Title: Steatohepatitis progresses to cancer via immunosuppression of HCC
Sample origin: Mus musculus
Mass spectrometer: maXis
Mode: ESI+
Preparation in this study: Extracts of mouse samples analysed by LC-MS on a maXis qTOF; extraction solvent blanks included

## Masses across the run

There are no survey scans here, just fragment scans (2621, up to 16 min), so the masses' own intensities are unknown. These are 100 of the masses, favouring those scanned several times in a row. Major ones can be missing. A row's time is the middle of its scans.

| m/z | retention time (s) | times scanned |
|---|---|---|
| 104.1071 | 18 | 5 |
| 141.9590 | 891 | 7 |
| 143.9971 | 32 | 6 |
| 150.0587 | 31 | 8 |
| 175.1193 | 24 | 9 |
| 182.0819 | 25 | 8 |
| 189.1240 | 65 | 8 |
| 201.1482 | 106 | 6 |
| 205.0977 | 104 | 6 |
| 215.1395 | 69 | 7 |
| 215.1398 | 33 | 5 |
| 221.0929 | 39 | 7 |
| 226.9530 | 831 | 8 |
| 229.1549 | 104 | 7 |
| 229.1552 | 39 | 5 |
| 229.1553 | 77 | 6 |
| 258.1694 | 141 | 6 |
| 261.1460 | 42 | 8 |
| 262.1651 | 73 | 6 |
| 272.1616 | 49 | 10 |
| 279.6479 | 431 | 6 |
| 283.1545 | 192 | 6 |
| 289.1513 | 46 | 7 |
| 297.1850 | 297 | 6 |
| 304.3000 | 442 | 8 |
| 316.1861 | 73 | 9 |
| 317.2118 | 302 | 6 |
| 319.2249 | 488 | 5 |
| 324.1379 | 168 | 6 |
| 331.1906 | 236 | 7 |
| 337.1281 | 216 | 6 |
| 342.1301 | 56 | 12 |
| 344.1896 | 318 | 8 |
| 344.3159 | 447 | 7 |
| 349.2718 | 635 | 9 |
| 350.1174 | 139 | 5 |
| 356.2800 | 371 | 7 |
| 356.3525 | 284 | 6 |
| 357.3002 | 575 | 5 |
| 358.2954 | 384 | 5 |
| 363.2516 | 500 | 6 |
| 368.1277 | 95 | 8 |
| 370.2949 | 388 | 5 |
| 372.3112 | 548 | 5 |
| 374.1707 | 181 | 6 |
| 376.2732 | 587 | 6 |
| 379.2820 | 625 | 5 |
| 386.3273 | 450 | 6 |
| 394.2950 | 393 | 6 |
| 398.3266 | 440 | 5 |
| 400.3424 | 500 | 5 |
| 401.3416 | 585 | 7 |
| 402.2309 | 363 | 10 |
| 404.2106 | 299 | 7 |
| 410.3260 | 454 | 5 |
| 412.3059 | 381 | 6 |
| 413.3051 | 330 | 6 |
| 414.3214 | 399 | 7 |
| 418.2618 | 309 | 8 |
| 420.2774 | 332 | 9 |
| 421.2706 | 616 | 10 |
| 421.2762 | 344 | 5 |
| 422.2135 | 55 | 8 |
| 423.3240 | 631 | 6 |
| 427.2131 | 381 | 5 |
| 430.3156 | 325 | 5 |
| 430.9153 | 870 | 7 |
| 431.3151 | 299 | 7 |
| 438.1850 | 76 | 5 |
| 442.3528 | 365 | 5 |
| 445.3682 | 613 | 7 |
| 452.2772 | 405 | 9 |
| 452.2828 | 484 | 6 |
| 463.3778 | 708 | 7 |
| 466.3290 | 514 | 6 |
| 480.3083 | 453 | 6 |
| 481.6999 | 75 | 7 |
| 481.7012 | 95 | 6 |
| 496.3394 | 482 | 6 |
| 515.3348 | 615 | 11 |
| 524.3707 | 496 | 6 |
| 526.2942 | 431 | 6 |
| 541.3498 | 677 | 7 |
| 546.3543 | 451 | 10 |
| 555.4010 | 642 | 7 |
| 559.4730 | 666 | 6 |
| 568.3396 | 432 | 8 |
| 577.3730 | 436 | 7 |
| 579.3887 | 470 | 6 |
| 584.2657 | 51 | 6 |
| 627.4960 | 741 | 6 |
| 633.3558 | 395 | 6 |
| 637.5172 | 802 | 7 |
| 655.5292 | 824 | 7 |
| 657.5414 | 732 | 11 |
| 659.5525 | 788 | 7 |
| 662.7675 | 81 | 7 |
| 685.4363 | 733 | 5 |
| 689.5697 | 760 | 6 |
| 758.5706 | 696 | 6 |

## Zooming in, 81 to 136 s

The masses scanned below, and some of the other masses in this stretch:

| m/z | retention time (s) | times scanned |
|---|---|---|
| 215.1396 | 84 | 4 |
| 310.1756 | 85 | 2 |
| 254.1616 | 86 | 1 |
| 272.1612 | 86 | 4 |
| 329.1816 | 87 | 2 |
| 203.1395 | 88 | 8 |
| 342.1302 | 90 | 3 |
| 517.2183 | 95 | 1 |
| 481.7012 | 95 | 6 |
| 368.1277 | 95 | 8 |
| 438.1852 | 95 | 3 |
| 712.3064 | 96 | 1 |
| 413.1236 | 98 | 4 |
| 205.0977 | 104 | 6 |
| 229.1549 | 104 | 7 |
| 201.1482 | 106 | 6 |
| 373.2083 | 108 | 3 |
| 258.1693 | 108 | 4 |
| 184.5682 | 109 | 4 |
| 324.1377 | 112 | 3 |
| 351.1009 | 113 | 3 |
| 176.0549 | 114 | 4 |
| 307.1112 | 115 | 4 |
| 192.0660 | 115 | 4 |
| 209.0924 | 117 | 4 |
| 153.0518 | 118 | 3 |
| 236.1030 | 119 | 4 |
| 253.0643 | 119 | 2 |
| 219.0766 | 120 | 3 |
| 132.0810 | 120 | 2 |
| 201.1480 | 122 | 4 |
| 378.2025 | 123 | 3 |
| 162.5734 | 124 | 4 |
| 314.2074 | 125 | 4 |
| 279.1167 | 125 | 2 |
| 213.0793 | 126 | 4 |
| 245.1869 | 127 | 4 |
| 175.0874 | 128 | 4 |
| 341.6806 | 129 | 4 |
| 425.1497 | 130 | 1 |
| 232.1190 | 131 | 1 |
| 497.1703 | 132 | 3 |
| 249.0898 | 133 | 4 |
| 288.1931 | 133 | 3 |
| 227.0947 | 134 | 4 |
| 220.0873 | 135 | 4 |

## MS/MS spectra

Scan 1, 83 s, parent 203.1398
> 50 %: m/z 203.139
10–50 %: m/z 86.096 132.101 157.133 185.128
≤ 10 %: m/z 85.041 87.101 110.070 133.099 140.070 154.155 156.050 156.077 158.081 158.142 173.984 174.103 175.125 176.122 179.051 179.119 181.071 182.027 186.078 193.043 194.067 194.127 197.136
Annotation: Ion C9H19N2O3+, likely [M+H]+ of C9H18N2O3; structure open. Confidence 0.91.
Candidates for C9H18N2O3 [M+H]+, with the chance of each: Ala-Ile, CCC(C)C(NC(=O)C(C)N)C(=O)O, p=0.17; Ala-Leu, CC(C)CC(NC(=O)C(C)N)C(=O)O, p=0.08; H-Beta-Ala-Leu-OH, CC(C)CC(NC(=O)CCN)C(=O)O, p=0.05; none of these, p=0.70

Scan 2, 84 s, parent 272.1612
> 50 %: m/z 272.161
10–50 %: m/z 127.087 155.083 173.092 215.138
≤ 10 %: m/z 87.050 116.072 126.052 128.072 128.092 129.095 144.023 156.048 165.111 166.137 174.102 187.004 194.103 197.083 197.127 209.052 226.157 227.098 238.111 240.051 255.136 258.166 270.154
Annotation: Tentative composition C12H22N3O4+. Confidence 0.60.

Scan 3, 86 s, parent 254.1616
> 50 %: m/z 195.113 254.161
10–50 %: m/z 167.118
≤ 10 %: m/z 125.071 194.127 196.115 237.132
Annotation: Ion C11H20N5O2+, likely [M+H]+ of C11H19N5O2; structure open. Confidence 0.96. Likely class: Carboxylic acids and derivatives.
Candidates for C11H19N5O2 [M+H]+, with the chance of each: Verpacamide A, NC(N)=NCCCC1NC(=O)C2CCCN2C1=O, p=0.59; none of these, p=0.41

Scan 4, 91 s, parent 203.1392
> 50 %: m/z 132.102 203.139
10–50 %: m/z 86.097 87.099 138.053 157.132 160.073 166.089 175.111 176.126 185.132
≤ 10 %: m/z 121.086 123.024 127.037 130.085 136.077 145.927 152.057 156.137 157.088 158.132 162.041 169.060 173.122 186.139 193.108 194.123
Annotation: Ion C9H19N2O3+, likely [M+H]+ of C9H18N2O3; structure open. Confidence 0.99. Likely class: Carboxylic acids and derivatives.
Candidates for C9H18N2O3 [M+H]+, with the chance of each: Ala-Leu, CC(C)CC(NC(=O)C(C)N)C(=O)O, p=0.34; Ala-Ile, CCC(C)C(NC(=O)C(C)N)C(=O)O, p=0.14; H-Beta-Ala-Leu-OH, CC(C)CC(NC(=O)CCN)C(=O)O, p=0.07; none of these, p=0.45

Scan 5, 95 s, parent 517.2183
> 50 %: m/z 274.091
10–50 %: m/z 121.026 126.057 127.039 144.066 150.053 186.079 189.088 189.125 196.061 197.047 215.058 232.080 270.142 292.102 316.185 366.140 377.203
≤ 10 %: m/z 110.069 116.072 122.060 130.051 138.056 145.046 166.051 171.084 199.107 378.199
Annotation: Fragments with one fitting formula: 126.057 C6H8NO2+, 116.072 C5H10NO2+. Candidate ion formulas, none certain: C26H33N2O9+ 0.09.

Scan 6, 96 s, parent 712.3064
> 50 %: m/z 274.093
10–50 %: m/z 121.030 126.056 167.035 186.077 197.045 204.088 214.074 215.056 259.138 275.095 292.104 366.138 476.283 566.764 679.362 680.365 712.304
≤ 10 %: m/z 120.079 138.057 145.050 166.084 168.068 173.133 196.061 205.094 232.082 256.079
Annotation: Fragments with one fitting formula: 173.133 C13H17+, 126.056 C6H8NO2+.

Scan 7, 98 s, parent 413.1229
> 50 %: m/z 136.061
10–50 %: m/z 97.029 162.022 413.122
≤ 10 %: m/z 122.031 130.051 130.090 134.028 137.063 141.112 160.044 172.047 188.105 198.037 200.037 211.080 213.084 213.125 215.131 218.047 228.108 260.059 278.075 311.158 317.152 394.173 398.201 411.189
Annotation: Ion C15H21N6O6S+, likely [M+H]+ of C15H20N6O6S; structure open. Confidence 0.94.
Candidates for C15H20N6O6S [M+H]+, with the chance of each: CC(=O)NC(CSCC1OC(n2cnc3c(N)ncnc32)C(O)C1O)C(=O)O (in silico), p=0.22; none of these, p=0.78

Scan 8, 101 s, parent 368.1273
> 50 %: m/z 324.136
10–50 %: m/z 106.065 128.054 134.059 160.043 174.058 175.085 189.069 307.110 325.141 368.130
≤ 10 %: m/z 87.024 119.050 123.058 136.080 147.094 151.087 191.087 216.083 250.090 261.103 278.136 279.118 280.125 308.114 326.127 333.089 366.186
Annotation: Ion C16H22N3O5S+, likely [M+H]+ of C16H21N3O5S; structure open. Confidence 0.95. Likely class: Carboxylic acids and derivatives.
Candidates for C16H21N3O5S [M+H]+, with the chance of each: CC1(C)SC(C(NC(=O)C(N)c2ccccc2)C(=O)O)NC1C(=O)O, p=0.51; none of these, p=0.49

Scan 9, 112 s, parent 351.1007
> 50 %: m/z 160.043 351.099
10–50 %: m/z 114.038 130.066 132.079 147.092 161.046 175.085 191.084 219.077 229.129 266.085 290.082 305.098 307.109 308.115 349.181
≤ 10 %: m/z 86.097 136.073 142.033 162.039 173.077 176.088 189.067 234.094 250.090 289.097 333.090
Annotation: Ion C16H19N2O5S+, likely [M+H]+ of C16H18N2O5S; structure open. Confidence 0.93.
Candidates for C16H18N2O5S [M+H]+, with the chance of each: CC1(C)SC2C(NC(=O)C(O)c3ccccc3)C(=O)N2C1C(=O)O, p=0.10; none of these, p=0.90

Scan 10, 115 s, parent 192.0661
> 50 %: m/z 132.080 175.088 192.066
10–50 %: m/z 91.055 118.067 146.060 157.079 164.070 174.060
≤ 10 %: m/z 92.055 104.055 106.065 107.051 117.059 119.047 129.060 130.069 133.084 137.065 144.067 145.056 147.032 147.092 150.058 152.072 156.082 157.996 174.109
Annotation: Precursor loses CO to 164.070, CH2O2 to 146.060, C2H2O3 to 118.067. Tentative composition C10H10NO3+. This scan alone may not settle the call. Confidence 0.86.

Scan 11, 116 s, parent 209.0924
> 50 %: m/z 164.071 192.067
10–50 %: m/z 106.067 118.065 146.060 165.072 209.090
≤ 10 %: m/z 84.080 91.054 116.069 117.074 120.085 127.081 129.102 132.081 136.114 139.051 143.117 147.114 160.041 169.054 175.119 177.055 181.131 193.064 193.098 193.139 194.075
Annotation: Precursor loses NH3 to 192.067, CH3NO to 164.071. Tentatively 2-[[(2S)-2-amino-2-phenylacetyl]amino]acetic acid, NC(C(=O)NCC(=O)O)c1ccccc1 or a related isomer (C10H12N2O3, [M+H]+). Confidence 0.66. Likely class: Carboxylic acids and derivatives.

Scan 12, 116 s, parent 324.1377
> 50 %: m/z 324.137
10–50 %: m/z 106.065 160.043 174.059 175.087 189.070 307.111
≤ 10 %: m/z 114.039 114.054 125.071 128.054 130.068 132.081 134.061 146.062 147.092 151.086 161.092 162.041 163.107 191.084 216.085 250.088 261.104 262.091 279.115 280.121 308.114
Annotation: Precursor loses NH3 to 307.111, CH3NO to 279.115. Tentatively CC1(C)SC(CNC(=O)C(N)c2ccccc2)NC1C(=O)O (C15H21N3O3S, [M+H]+). Confidence 0.70. Likely class: Carboxylic acids and derivatives.
Candidates for C15H21N3O3S [M+H]+, with the chance of each: CC1(C)SC(CNC(=O)C(N)c2ccccc2)NC1C(=O)O, p=0.70; none of these, p=0.30

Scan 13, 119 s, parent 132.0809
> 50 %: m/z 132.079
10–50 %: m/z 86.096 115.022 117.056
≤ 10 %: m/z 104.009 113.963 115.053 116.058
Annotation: Ion formula C9H10N+; adduct and structure open.

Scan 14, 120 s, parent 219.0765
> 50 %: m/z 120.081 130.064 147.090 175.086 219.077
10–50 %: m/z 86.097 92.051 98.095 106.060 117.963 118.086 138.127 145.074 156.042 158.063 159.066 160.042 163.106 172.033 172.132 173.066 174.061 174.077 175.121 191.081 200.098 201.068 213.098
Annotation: Ion C11H11N2O3+, likely [M+H]+ of C11H10N2O3; structure open. Confidence 0.92.
Candidates for C11H10N2O3 [M+H]+, with the chance of each: 4-(3-methyl-5-oxo-4H-pyrazol-1-yl)benzoic acid, CC1=NN(c2ccc(C(=O)O)cc2)C(=O)C1, p=0.21; 4-(5-methyl-3-oxo-1H-pyrazol-2-yl)benzoic acid, Cc1cc(=O)n(-c2ccc(C(=O)O)cc2)[nH]1, p=0.09; CC1=NCC(=O)Nc2cc(C(=O)O)ccc21, p=0.03; none of these, p=0.67

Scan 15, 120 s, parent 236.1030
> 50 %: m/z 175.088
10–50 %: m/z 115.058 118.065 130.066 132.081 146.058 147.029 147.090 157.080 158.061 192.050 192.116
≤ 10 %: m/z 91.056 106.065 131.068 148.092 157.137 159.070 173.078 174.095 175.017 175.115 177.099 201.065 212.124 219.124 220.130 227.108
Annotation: Tentative composition C11H14N3O3+. This scan alone may not settle the call. Confidence 0.79.

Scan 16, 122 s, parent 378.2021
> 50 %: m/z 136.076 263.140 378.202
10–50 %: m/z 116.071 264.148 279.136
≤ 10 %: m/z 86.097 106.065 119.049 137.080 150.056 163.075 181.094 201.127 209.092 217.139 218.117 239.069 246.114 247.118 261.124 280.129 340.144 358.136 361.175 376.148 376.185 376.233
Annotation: Ion C19H28N3O5+, likely [M+H]+ of C19H27N3O5; structure open. Confidence 0.94. Likely class: Carboxylic acids and derivatives.
Candidates for C19H27N3O5 [M+H]+, with the chance of each: Val-Tyr-Pro, CC(C)C(N)C(=O)NC(Cc1ccc(O)cc1)C(=O)N1CCCC1C(=O)O, p=0.13; Tyr-Val-Pro, CC(C)C(NC(=O)C(N)Cc1ccc(O)cc1)C(=O)N1CCCC1C(=O)O, p=0.04; none of these, p=0.83

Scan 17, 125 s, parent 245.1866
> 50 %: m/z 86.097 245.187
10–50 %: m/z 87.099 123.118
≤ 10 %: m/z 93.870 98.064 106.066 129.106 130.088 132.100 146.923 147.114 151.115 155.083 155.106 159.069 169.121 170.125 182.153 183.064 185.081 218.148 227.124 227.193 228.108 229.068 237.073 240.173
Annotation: Ion C12H25N2O3+, likely [M+H]+ of C12H24N2O3; structure open. Confidence 0.90. Likely class: Carboxylic acids and derivatives.
Candidates for C12H24N2O3 [M+H]+, with the chance of each: Leucylleucine, CC(C)CC(N)C(=O)NC(CC(C)C)C(=O)O, p=0.18; 2-[[(2S)-2-amino-4-methylpentanoyl]amino]hexanoic acid, CCCCC(NC(=O)C(N)CC(C)C)C(=O)O, p=0.06; H-Leu-Ile-OH, CCC(C)C(NC(=O)C(N)CC(C)C)C(=O)O, p=0.05; none of these, p=0.71

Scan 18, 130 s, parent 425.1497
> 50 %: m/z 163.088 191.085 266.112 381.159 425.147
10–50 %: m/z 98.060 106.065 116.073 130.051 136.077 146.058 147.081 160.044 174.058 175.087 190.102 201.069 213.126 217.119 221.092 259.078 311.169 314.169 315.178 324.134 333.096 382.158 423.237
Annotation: Ion C18H25N4O6S+, likely [M+H]+ of C18H24N4O6S; structure open. Confidence 0.92. Likely class: Carboxylic acids and derivatives.

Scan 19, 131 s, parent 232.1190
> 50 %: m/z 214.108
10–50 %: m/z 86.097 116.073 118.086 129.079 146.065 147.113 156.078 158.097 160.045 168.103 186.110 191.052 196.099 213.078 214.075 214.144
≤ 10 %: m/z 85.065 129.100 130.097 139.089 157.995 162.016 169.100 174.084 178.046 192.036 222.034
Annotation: Precursor loses H2O to 214.108, 2 H2O to 196.099, CH2O2 + H2O to 168.103. Fragments with one fitting formula: 118.086 C5H12NO2+, 86.097 C5H12N+. Candidate ion formulas, none certain: C10H18NO5+ 0.82. The first would be C10H17NO5 as [M+H]+.

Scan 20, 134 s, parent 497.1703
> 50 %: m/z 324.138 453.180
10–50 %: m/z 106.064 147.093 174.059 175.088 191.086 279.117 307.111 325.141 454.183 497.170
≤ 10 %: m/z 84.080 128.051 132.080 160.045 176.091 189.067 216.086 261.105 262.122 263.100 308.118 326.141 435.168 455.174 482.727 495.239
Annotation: Precursor loses CO2 to 453.180. Ion C21H29N4O8S+, likely [M+H]+ of C21H28N4O8S; structure open. Confidence 0.83. Likely class: Carboxylic acids and derivatives.
Candidates for C21H28N4O8S [M+H]+, with the chance of each: CC1(C)SC(C(NC(=O)C(NC(=O)CCC(N)C(=O)O)c2ccccc2)C(=O)O)NC1C(=O)O (in silico), p=0.15; none of these, p=0.85

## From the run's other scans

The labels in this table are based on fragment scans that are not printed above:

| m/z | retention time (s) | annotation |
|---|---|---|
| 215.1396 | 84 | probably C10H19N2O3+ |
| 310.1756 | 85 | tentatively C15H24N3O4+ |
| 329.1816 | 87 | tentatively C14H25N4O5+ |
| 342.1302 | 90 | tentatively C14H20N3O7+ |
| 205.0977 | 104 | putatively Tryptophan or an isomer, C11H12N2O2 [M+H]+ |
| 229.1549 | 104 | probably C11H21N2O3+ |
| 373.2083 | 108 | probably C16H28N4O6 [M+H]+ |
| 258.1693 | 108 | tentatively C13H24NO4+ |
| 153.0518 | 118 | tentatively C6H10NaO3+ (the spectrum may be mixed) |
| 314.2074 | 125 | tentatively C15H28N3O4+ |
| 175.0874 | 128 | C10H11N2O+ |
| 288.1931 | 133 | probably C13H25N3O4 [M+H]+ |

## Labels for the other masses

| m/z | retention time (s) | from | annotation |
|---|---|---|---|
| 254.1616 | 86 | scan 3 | probably C11H19N5O2 [M+H]+ |
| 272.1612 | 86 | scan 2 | tentatively C12H22N3O4+ |
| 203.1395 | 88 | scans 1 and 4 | probably C9H18N2O3 [M+H]+ |
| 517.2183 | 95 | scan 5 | unlabelled |
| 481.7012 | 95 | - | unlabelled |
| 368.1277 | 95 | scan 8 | probably C16H21N3O5S [M+H]+ |
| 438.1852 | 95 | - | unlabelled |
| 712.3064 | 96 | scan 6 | unlabelled |
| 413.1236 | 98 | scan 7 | probably C15H20N6O6S [M+H]+ |
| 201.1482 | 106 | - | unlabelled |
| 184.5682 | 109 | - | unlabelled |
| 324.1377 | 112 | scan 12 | tentatively CC1(C)SC(CNC(=O)C(N)c2ccccc2)NC1C(=O)O, C15H21N3O3S [M+H]+ |
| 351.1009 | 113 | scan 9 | probably C16H18N2O5S [M+H]+ |
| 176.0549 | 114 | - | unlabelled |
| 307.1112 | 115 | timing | probably [M+H-NH3]+ of the molecule that gives 324.1377 (tentatively CC1(C)SC(CNC(=O)C(N)c2ccccc2)NC1C(=O)O) |
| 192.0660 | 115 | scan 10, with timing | probably [M+H-NH3]+ of the molecule that gives 209.0924 (C10H12N2O3) |
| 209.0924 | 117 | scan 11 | tentatively 2-[[(2S)-2-amino-2-phenylacetyl]amino]acetic acid or an isomer, C10H12N2O3 [M+H]+ |
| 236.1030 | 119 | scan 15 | tentatively C11H14N3O3+ |
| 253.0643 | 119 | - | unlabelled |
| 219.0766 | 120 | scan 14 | probably C11H10N2O3 [M+H]+ |
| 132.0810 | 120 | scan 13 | probably C9H10N+ |
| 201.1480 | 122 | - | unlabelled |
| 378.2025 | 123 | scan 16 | probably C19H27N3O5 [M+H]+ |
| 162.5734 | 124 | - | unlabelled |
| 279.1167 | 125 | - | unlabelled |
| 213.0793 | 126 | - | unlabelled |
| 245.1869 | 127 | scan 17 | probably C12H24N2O3 [M+H]+ |
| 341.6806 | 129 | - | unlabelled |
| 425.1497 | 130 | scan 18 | probably C18H24N4O6S [M+H]+ |
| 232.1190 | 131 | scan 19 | unlabelled |
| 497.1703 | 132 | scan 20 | probably C21H28N4O8S [M+H]+ |
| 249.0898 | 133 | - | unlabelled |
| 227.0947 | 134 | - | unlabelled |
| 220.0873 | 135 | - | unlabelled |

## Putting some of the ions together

- At 112 s, 2 masses probably come from one molecule, tentatively CC1(C)SC(CNC(=O)C(N)c2ccccc2)NC1C(=O)O (C15H21N3O3S): 324.1377 [M+H]+ and 307.1112 [M+H-NH3]+.
- At 117 s, 2 masses probably come from one molecule, tentatively 2-[[(2S)-2-amino-2-phenylacetyl]amino]acetic acid or an isomer (C10H12N2O3): 209.0924 [M+H]+ and 192.0660 [M+H-NH3]+.